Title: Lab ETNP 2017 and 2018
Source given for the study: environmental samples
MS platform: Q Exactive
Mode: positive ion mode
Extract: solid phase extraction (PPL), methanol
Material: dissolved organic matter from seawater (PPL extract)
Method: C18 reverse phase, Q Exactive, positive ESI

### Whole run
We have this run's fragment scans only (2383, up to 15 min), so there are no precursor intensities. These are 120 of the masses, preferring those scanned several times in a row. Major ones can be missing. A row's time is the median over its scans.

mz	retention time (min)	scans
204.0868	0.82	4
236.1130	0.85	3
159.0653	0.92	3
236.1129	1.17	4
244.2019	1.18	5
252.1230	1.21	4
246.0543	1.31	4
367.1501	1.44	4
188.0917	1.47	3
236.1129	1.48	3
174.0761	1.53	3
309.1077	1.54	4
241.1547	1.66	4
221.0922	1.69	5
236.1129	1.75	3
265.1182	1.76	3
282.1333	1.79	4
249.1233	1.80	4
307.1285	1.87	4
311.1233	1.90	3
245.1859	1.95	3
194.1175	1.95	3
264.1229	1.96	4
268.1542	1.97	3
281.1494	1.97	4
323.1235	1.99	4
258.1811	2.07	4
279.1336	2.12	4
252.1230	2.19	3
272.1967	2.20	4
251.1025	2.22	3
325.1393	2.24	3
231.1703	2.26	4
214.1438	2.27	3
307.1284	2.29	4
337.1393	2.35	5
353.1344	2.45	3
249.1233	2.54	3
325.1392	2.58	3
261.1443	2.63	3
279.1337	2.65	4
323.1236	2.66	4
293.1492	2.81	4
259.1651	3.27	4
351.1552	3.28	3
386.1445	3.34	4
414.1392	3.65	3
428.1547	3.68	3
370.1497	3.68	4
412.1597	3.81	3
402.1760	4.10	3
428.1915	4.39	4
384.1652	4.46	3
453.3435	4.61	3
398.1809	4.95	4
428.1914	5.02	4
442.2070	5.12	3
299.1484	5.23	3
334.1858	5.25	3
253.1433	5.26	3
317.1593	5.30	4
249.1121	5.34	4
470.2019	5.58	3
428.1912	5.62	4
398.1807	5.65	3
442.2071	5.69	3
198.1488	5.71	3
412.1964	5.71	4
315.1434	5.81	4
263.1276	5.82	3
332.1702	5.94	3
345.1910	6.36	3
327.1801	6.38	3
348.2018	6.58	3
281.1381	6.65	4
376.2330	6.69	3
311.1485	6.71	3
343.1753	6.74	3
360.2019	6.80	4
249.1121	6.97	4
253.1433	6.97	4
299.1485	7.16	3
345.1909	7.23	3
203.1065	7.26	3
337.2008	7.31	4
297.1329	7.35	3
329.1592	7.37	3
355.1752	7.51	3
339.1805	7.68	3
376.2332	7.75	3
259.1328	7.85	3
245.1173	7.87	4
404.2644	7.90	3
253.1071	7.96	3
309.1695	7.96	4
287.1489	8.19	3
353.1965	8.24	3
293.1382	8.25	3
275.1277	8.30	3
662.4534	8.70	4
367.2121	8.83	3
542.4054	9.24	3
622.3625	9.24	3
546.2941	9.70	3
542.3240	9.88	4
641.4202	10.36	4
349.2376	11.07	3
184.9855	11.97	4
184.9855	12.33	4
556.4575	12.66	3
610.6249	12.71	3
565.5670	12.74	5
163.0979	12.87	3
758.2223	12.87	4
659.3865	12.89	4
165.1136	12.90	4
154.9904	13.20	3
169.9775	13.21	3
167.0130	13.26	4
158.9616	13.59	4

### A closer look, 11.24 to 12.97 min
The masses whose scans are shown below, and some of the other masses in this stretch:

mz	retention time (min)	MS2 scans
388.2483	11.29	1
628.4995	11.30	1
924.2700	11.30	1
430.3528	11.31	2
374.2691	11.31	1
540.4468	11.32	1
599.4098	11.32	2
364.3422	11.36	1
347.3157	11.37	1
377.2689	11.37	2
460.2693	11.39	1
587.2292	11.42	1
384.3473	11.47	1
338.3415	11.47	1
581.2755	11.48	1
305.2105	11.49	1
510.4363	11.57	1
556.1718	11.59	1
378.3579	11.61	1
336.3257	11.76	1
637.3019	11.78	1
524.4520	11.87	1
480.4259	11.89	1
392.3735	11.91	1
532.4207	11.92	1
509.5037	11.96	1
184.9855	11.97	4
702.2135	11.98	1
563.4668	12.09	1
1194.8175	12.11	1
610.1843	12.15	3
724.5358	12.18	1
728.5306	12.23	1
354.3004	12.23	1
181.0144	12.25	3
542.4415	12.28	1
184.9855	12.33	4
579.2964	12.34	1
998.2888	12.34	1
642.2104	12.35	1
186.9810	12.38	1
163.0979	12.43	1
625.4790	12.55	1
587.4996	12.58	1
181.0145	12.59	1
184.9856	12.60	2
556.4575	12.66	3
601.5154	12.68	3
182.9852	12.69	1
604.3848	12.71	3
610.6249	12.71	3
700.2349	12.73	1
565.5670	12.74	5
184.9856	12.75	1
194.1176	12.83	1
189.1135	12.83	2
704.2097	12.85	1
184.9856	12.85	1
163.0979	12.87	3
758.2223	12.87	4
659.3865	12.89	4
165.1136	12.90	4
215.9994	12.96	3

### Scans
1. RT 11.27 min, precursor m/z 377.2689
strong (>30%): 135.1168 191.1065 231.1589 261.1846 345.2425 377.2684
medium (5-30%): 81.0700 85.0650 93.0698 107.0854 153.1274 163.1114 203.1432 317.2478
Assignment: Ion formula C23H37O4+; adduct and structure open. Estimated probability 0.98.
Peak formulas, by exact mass:
  377.2684 C23H37O4+ precursor
  345.2425 C22H33O3+ (CH4O lost)
  317.2478 C21H33O2+ (C2H4O2 lost)
  261.1846 C17H25O2+ (C6H12O2 lost)
  231.1589 C12H23O4+ (C11H14 lost)
  203.1432 C14H19O+ (C9H18O3 lost)
  191.1065 C12H15O2+ (C11H22O2 lost)
  163.1114 C11H15O+
  153.1274 C10H17O+
  135.1168 C10H15+
  107.0854 C8H11+
  93.0698 C7H9+
  85.0650 C5H9O+
  81.0700 C6H9+

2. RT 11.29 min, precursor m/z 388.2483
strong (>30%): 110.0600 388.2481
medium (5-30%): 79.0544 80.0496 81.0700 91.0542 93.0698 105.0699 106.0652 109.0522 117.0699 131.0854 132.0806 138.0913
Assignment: Ion formula C23H34NO4+; adduct and structure open. Estimated probability 1.00.
Peak formulas, by exact mass:
  388.2481 C23H34NO4+ precursor
  138.0913 C8H12NO+
  132.0806 C9H10N+
  131.0854 C10H11+
  117.0699 C9H9+
  110.0600 C6H8NO+
  109.0522 C6H7NO+•
  106.0652 C7H8N+
  105.0699 C8H9+
  93.0698 C7H9+
  91.0542 C7H7+
  81.0700 C6H9+
  80.0496 C5H6N+
  79.0544 C6H7+

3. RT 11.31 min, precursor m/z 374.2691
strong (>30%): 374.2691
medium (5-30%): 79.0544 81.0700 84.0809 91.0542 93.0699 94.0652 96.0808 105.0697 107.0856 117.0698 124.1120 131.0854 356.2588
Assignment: C23H36NO3+; most likely C23H35NO3 as [M+H]+. No structure assigned. Estimated probability 0.83.
Peak formulas, by exact mass:
  374.2691 C23H36NO3+ precursor
  356.2588 C23H34NO2+ (H2O lost)
  131.0854 C10H11+
  124.1120 C8H14N+
  117.0698 C9H9+
  107.0856 C8H11+
  105.0697 C8H9+
  96.0808 C6H10N+
  94.0652 C6H8N+
  93.0699 C7H9+
  91.0542 C7H7+
  84.0809 C5H10N+
  81.0700 C6H9+
  79.0544 C6H7+

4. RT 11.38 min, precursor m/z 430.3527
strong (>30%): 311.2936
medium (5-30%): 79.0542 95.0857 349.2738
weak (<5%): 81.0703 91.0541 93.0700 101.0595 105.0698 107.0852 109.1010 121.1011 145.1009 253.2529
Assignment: Ion formula C24H48NO5+; adduct and structure open. Estimated probability 0.98.
Peak formulas, by exact mass:
  349.2738 C22H37O3+
  311.2936 C20H39O2+ (C4H9NO3 lost)
  253.2529 C17H33O+ (C7H15NO4 lost)
  121.1011 C9H13+
  95.0857 C7H11+
  93.0700 C7H9+
  91.0541 C7H7+
  81.0703 C6H9+
  79.0542 C6H7+

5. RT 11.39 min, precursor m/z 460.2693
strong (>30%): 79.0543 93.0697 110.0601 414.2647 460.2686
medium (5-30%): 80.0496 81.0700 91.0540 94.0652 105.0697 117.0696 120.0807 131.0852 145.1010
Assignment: Ion formula C26H38NO6+; adduct and structure open. Estimated probability 0.98.
Peak formulas, by exact mass:
  460.2686 C26H38NO6+ precursor
  414.2647 C25H36NO4+ (CH2O2 lost)
  145.1010 C11H13+
  131.0852 C10H11+
  120.0807 C8H10N+
  117.0696 C9H9+
  110.0601 C6H8NO+
  105.0697 C8H9+
  94.0652 C6H8N+
  93.0697 C7H9+
  91.0540 C7H7+
  81.0700 C6H9+
  80.0496 C5H6N+
  79.0543 C6H7+

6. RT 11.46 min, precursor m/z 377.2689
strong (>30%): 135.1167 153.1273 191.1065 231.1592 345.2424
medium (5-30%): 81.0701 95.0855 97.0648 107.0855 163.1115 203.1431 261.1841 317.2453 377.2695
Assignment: C23H37O4+; most likely C23H36O4 as [M+H]+. No structure assigned. Estimated probability 0.95.
Peak formulas, by exact mass:
  377.2695 C23H37O4+ precursor
  345.2424 C22H33O3+ (CH4O lost)
  261.1841 C17H25O2+ (C6H12O2 lost)
  231.1592 C12H23O4+ (C11H14 lost)
  203.1431 C14H19O+ (C9H18O3 lost)
  191.1065 C12H15O2+ (C11H22O2 lost)
  163.1115 C11H15O+
  153.1273 C10H17O+
  135.1167 C10H15+
  107.0855 C8H11+
  97.0648 C6H9O+
  95.0855 C7H11+
  81.0701 C6H9+

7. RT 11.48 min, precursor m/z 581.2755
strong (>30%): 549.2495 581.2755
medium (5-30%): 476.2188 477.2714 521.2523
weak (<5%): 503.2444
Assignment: C34H37N4O5+; most likely C34H36N4O5 as [M+H]+. No structure assigned. Estimated probability 0.96. Class: Tetrapyrroles and derivatives.
Peak formulas, by exact mass:
  581.2755 C34H37N4O5+ precursor
  549.2495 C33H33N4O4+ (CH4O lost)
  503.2444 C32H31N4O2+ (C2H6O3 lost)
  476.2188 C27H30N3O5+ (C7H7N lost)
Chance of each structure for C34H36N4O5 [M+H]+:
  33% C=CC1=C(C)c2cc3nc(c4c5[nH]c(cc6[nH]c(cc1n2)C(C)C6CC)c(C)c5C(=O)OC4=O)C(CCC(=O)OC)C3C
  67% something else

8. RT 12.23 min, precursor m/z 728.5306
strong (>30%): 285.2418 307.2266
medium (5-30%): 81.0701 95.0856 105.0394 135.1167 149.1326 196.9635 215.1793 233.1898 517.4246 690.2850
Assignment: Ranked ion formulas (unconfirmed): C40H74NO10+ 0.87. Assuming C40H74NO10+: peaks explained: 517.4246 C33H57O4+, 307.2266 C19H31O3+, 285.2418 C17H33O3+, 233.1898 C16H25O+, 215.1793 C16H23+, 149.1326 C11H17+, 135.1167 C10H15+, 95.0856 C7H11+, 81.0701 C6H9+.

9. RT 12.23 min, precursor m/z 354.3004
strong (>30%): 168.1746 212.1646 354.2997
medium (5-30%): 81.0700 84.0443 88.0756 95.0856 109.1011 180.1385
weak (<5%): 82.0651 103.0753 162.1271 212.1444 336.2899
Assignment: Ion formula C21H40NO3+; adduct and structure open. Estimated probability 0.95.
Peak formulas, by exact mass:
  354.2997 C21H40NO3+ precursor
  212.1646 C12H22NO2+ (C9H18O lost)
  180.1385 C11H18NO+ (C10H22O2 lost)
  168.1746 C11H22N+ (C10H18O3 lost)
  109.1011 C8H13+
  103.0753 C5H11O2+
  95.0856 C7H11+
  88.0756 C4H10NO+
  84.0443 C4H6NO+
  82.0651 C5H8N+
  81.0700 C6H9+

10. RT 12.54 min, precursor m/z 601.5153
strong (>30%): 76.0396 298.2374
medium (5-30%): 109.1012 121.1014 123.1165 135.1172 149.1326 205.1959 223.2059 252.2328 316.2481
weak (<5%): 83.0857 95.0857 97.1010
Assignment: Ranked ion formulas (unconfirmed): C34H69N2O6+ 0.75. Assuming C34H69N2O6+: fragment formulas: 316.2481 C17H34NO4+, 298.2374 C17H32NO3+, 252.2328 C16H30NO+, 223.2059 C15H27O+, 205.1959 C15H25+, 149.1326 C11H17+, 135.1172 C10H15+, 123.1165 C9H15+, 121.1014 C9H13+, 109.1012 C8H13+, 97.1010 C7H13+, 95.0857 C7H11+, 83.0857 C6H11+, 76.0396 C2H6NO2+.

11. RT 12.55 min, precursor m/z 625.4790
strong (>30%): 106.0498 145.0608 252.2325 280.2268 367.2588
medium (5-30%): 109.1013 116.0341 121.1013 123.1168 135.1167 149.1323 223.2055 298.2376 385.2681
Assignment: C35H65N2O7+; most likely C35H64N2O7 as [M+H]+. No structure assigned. Estimated probability 0.94.
Peak formulas, by exact mass:
  385.2681 C20H37N2O5+
  367.2588 C20H35N2O4+
  298.2376 C17H32NO3+
  280.2268 C17H30NO2+
  252.2325 C16H30NO+
  223.2055 C15H27O+
  149.1323 C11H17+
  145.0608 C5H9N2O3+
  135.1167 C10H15+
  123.1168 C9H15+
  121.1013 C9H13+
  116.0341 C4H6NO3+
  109.1013 C8H13+
  106.0498 C3H8NO3+
Chance of each structure for C35H64N2O7 [M+H]+:
  6% CC(C)CCCCCCCC=CCCC(=O)OC(CCCCCCCCCC(C)C)CC(=O)NCC(=O)NC(CO)C(=O)O (in silico)
  5% CCCCCC=CCCCCCCCC(=O)OC(CCCCCCC)CCCCCCC(=O)NCC(=O)NC(CO)C(=O)O
  89% something else

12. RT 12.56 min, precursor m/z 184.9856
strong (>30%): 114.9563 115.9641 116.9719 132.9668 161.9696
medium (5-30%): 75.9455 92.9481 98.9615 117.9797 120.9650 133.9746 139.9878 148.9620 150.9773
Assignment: Likely inorganic or metal-containing ion. Estimated probability 0.80.

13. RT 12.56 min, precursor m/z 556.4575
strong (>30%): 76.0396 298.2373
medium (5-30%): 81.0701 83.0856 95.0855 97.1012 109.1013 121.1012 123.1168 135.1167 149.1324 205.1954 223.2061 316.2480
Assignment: Ion formula C32H62NO6+; adduct and structure open. Estimated probability 1.00. Class: Carboxylic acids and derivatives.
Peak formulas, by exact mass:
  316.2480 C17H34NO4+
  298.2373 C17H32NO3+
  223.2061 C15H27O+
  205.1954 C15H25+
  149.1324 C11H17+
  135.1167 C10H15+
  123.1168 C9H15+
  121.1012 C9H13+
  109.1013 C8H13+
  97.1012 C7H13+
  95.0855 C7H11+
  83.0856 C6H11+
  81.0701 C6H9+
  76.0396 C2H6NO2+

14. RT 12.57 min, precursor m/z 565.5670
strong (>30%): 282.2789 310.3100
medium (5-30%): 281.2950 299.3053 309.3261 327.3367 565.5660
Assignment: Likely N-[2-(hexadecanoylamino)ethyl]octadecanamide, CCCCCCCCCCCCCCCCCC(=O)NCCNC(=O)CCCCCCCCCCCCCCC or a close isomer (C36H72N2O2, [M+H]+). Estimated probability 0.73.
Peak formulas, by exact mass:
  565.5660 C36H73N2O2+ precursor
  327.3367 C20H43N2O+
  310.3100 C20H40NO+
  309.3261 C20H41N2+
  299.3053 C18H39N2O+
  282.2789 C18H36NO+
  281.2950 C18H37N2+

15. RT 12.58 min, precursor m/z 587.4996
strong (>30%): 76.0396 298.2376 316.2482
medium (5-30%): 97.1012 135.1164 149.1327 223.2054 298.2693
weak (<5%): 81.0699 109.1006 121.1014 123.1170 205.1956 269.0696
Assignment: Ranked ion formulas (unconfirmed): C33H67N2O6+ 0.89. Assuming C33H67N2O6+: fragments: 316.2482 C17H34NO4+, 298.2376 C17H32NO3+, 223.2054 C15H27O+, 205.1956 C15H25+, 149.1327 C11H17+, 135.1164 C10H15+, 121.1014 C9H13+, 97.1012 C7H13+, 81.0699 C6H9+, 76.0396 C2H6NO2+.

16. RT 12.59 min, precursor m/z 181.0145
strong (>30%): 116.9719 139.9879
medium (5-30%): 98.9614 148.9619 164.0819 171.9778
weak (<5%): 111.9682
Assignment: Likely inorganic or metal-containing ion. Estimated probability 0.80.

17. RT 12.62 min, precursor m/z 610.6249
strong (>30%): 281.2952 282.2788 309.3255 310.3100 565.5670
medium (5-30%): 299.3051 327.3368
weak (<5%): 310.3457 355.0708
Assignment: Mass differences fit C2H7N to 565.5670. Ranked ion formulas (unconfirmed): C38H80N3O2+ 0.85. Top candidate: [M+H]+ of C38H79N3O2. Assuming C38H80N3O2+: assigned product ions: 565.5670 C36H73N2O2+, 327.3368 C20H43N2O+, 310.3100 C20H40NO+, 309.3255 C20H41N2+, 299.3051 C18H39N2O+, 282.2788 C18H36NO+, 281.2952 C18H37N2+.

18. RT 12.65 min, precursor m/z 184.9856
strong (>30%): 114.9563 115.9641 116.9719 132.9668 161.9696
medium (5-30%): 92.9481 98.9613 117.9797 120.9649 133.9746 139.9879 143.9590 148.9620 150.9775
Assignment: Likely inorganic or metal-containing ion. Estimated probability 0.80.

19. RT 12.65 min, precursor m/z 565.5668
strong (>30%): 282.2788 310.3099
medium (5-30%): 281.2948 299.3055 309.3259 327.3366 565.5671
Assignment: Ion formula C36H73N2O2+; adduct and structure open. Estimated probability 1.00.
Peak formulas, by exact mass:
  565.5671 C36H73N2O2+ precursor
  327.3366 C20H43N2O+
  310.3099 C20H40NO+
  309.3259 C20H41N2+
  299.3055 C18H39N2O+
  282.2788 C18H36NO+
  281.2948 C18H37N2+

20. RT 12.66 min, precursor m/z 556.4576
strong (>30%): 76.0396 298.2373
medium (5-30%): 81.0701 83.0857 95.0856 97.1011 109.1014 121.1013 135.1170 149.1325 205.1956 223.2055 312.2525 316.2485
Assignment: Ion formula C32H62NO6+; adduct and structure open. Estimated probability 1.00. Class: Carboxylic acids and derivatives.
Peak formulas, by exact mass:
  316.2485 C17H34NO4+
  312.2525 C18H34NO3+
  298.2373 C17H32NO3+
  223.2055 C15H27O+
  205.1956 C15H25+
  149.1325 C11H17+
  135.1170 C10H15+
  121.1013 C9H13+
  109.1014 C8H13+
  97.1011 C7H13+
  95.0856 C7H11+
  83.0857 C6H11+
  81.0701 C6H9+
  76.0396 C2H6NO2+

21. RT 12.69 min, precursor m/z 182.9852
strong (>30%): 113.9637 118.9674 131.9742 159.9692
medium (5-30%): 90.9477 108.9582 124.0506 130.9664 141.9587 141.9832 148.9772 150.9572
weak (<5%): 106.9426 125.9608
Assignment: Likely inorganic or metal-containing ion. Estimated probability 0.80.

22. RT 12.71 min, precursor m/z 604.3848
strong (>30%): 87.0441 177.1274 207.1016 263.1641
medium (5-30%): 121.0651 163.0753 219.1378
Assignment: Likely Cc1cc(CCC(=O)OCCOCCOCCOC(=O)CCc2cc(C)c(O)c(C(C)(C)C)c2)cc(C(C)(C)C)c1O (C34H50O8, [M+NH4]+). Estimated probability 0.85. Class: Benzene and substituted derivatives.
Peak formulas, by exact mass:
  263.1641 C16H23O3+ from *CCOC(=O)CCc1cc(C)c(O)c(C(C)(C)C)c1
  219.1378 C14H19O2+ from *C(=O)CCc1cc(C)c(O)c(C(C)(C)C)c1
  207.1016 C12H15O3+
  177.1274 C12H17O+ from *Cc1cc(C)c(O)c(C(C)(C)C)c1
  163.0753 C10H11O2+
  121.0651 C8H9O+
  87.0441 C4H7O2+
Chance of each structure for C34H50O8 [M+NH4]+:
  85% Cc1cc(CCC(=O)OCCOCCOCCOC(=O)CCc2cc(C)c(O)c(C(C)(C)C)c2)cc(C(C)(C)C)c1O
  15% something else

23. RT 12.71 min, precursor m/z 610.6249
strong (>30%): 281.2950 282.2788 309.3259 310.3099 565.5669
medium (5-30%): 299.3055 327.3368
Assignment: Mass differences fit C2H7N to 565.5669. Ranked ion formulas (unconfirmed): C38H80N3O2+ 0.83. Top candidate: [M+H]+ of C38H79N3O2. Assuming C38H80N3O2+: peaks explained: 565.5669 C36H73N2O2+, 327.3368 C20H43N2O+, 310.3099 C20H40NO+, 309.3259 C20H41N2+, 299.3055 C18H39N2O+, 282.2788 C18H36NO+, 281.2950 C18H37N2+.

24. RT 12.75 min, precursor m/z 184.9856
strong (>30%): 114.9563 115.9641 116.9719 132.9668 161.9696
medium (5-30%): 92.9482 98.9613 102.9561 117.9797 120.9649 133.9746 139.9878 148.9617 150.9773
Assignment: Likely inorganic or metal-containing ion. Estimated probability 0.80.

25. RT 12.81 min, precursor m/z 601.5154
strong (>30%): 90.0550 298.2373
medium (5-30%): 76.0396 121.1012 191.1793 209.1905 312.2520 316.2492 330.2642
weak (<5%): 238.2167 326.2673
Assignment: Ranked ion formulas (unconfirmed): C34H69N2O6+ 0.78. Assuming C34H69N2O6+: assigned ions: 330.2642 C18H36NO4+, 316.2492 C17H34NO4+, 312.2520 C18H34NO3+, 298.2373 C17H32NO3+, 209.1905 C14H25O+, 191.1793 C14H23+, 121.1012 C9H13+, 90.0550 C3H8NO2+, 76.0396 C2H6NO2+.

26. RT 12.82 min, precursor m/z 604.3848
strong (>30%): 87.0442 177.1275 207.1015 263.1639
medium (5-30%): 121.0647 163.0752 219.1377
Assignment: Likely Cc1cc(CCC(=O)OCCOCCOCCOC(=O)CCc2cc(C)c(O)c(C(C)(C)C)c2)cc(C(C)(C)C)c1O (C34H50O8, [M+NH4]+). Estimated probability 0.85. Class: Benzene and substituted derivatives.
Peak formulas, by exact mass:
  263.1639 C16H23O3+ from *CCOC(=O)CCc1cc(C)c(O)c(C(C)(C)C)c1
  219.1377 C14H19O2+ from *C(=O)CCc1cc(C)c(O)c(C(C)(C)C)c1
  207.1015 C12H15O3+
  177.1275 C12H17O+ from *Cc1cc(C)c(O)c(C(C)(C)C)c1
  163.0752 C10H11O2+
  121.0647 C8H9O+
  87.0442 C4H7O2+
Chance of each structure for C34H50O8 [M+NH4]+:
  85% Cc1cc(CCC(=O)OCCOCCOCCOC(=O)CCc2cc(C)c(O)c(C(C)(C)C)c2)cc(C(C)(C)C)c1O
  15% something else

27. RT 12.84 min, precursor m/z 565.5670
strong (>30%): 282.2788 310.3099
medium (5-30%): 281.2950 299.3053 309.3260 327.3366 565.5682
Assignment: Likely N-[2-(hexadecanoylamino)ethyl]octadecanamide, CCCCCCCCCCCCCCCCCC(=O)NCCNC(=O)CCCCCCCCCCCCCCC or a close isomer (C36H72N2O2, [M+H]+). Estimated probability 0.73.
Peak formulas, by exact mass:
  565.5682 C36H73N2O2+ precursor
  327.3366 C20H43N2O+
  310.3099 C20H40NO+
  309.3260 C20H41N2+
  299.3053 C18H39N2O+
  282.2788 C18H36NO+
  281.2950 C18H37N2+

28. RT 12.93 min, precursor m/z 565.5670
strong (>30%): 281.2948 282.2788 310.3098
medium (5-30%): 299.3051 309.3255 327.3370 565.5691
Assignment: Likely N-[2-(hexadecanoylamino)ethyl]octadecanamide, CCCCCCCCCCCCCCCCCC(=O)NCCNC(=O)CCCCCCCCCCCCCCC or a close isomer (C36H72N2O2, [M+H]+). Estimated probability 0.73.
Peak formulas, by exact mass:
  565.5691 C36H73N2O2+ precursor
  327.3370 C20H43N2O+
  310.3098 C20H40NO+
  309.3255 C20H41N2+
  299.3051 C18H39N2O+
  282.2788 C18H36NO+
  281.2948 C18H37N2+

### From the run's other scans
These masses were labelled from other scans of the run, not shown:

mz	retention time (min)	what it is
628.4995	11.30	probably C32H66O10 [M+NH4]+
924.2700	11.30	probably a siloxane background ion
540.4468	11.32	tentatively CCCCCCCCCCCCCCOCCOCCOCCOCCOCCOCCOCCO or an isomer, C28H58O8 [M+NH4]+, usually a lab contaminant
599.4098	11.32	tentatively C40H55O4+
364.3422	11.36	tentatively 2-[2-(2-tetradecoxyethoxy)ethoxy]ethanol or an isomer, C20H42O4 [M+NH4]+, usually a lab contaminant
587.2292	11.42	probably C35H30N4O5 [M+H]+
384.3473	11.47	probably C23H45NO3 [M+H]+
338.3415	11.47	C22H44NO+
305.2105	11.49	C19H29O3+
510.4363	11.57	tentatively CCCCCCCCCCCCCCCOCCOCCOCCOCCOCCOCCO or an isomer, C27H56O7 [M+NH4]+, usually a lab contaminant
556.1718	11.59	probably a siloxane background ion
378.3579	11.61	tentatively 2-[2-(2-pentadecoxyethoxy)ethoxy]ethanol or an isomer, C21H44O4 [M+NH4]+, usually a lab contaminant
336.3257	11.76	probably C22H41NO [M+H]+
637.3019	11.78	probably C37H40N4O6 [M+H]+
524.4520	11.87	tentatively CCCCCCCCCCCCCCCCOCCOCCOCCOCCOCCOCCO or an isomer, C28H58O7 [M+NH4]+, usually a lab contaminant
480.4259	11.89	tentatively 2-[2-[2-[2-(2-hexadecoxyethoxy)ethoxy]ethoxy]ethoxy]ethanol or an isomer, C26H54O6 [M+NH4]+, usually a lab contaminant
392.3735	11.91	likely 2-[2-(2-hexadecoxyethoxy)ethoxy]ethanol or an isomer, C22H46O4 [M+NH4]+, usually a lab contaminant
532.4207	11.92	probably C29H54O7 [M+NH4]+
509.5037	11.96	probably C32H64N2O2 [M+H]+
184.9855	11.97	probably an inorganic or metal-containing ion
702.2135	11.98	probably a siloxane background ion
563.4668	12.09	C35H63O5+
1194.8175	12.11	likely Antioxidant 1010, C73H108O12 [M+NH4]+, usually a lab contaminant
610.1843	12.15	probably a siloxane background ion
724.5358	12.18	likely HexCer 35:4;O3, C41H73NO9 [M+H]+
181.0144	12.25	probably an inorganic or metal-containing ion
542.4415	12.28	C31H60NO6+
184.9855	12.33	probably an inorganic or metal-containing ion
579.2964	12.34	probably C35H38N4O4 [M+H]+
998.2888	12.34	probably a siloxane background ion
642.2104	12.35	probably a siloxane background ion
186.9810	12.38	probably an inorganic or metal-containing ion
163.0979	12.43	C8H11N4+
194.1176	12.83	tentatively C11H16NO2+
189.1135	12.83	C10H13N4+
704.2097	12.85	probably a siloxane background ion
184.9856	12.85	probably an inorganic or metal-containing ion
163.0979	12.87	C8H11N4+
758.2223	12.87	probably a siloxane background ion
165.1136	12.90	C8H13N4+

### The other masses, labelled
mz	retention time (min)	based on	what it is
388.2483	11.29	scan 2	C23H34NO4+
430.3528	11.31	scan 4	C24H48NO5+
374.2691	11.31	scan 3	probably C23H35NO3 [M+H]+
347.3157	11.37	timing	probably [M+H]+ of the molecule that gives 364.3422 (tentatively 2-[2-(2-tetradecoxyethoxy)ethoxy]ethanol or an isomer), usually a lab contaminant
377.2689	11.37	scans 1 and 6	probably C23H36O4 [M+H]+
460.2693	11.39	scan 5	C26H38NO6+
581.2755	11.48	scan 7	probably C34H36N4O5 [M+H]+
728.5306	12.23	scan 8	unknown
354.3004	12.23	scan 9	C21H40NO3+
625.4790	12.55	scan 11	probably C35H64N2O7 [M+H]+
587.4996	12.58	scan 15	unknown
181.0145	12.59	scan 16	probably an inorganic or metal-containing ion
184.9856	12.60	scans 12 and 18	probably an inorganic or metal-containing ion
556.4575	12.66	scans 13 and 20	C32H62NO6+
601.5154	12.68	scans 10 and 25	unknown
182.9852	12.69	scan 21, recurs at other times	probably an inorganic or metal-containing ion (perhaps background, or a peak's tail)
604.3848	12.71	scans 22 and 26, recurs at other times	likely Cc1cc(CCC(=O)OCCOCCOCCOC(=O)CCc2cc(C)c(O)c(C(C)(C)C)c2)cc(C(C)(C)C)c1O, C34H50O8 [M+NH4]+, usually a lab contaminant (perhaps background, or a peak's tail)
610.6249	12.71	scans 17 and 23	unknown
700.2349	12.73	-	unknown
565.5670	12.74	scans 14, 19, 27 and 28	likely N-[2-(hexadecanoylamino)ethyl]octadecanamide or an isomer, C36H72N2O2 [M+H]+, usually a lab contaminant
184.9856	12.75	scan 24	probably an inorganic or metal-containing ion
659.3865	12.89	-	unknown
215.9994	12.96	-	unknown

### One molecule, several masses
- At 11.36 min, 2 masses probably come from one molecule, tentatively 2-[2-(2-tetradecoxyethoxy)ethoxy]ethanol or an isomer (C20H42O4), usually a lab contaminant: 364.3422 [M+NH4]+ and 347.3157 [M+H]+.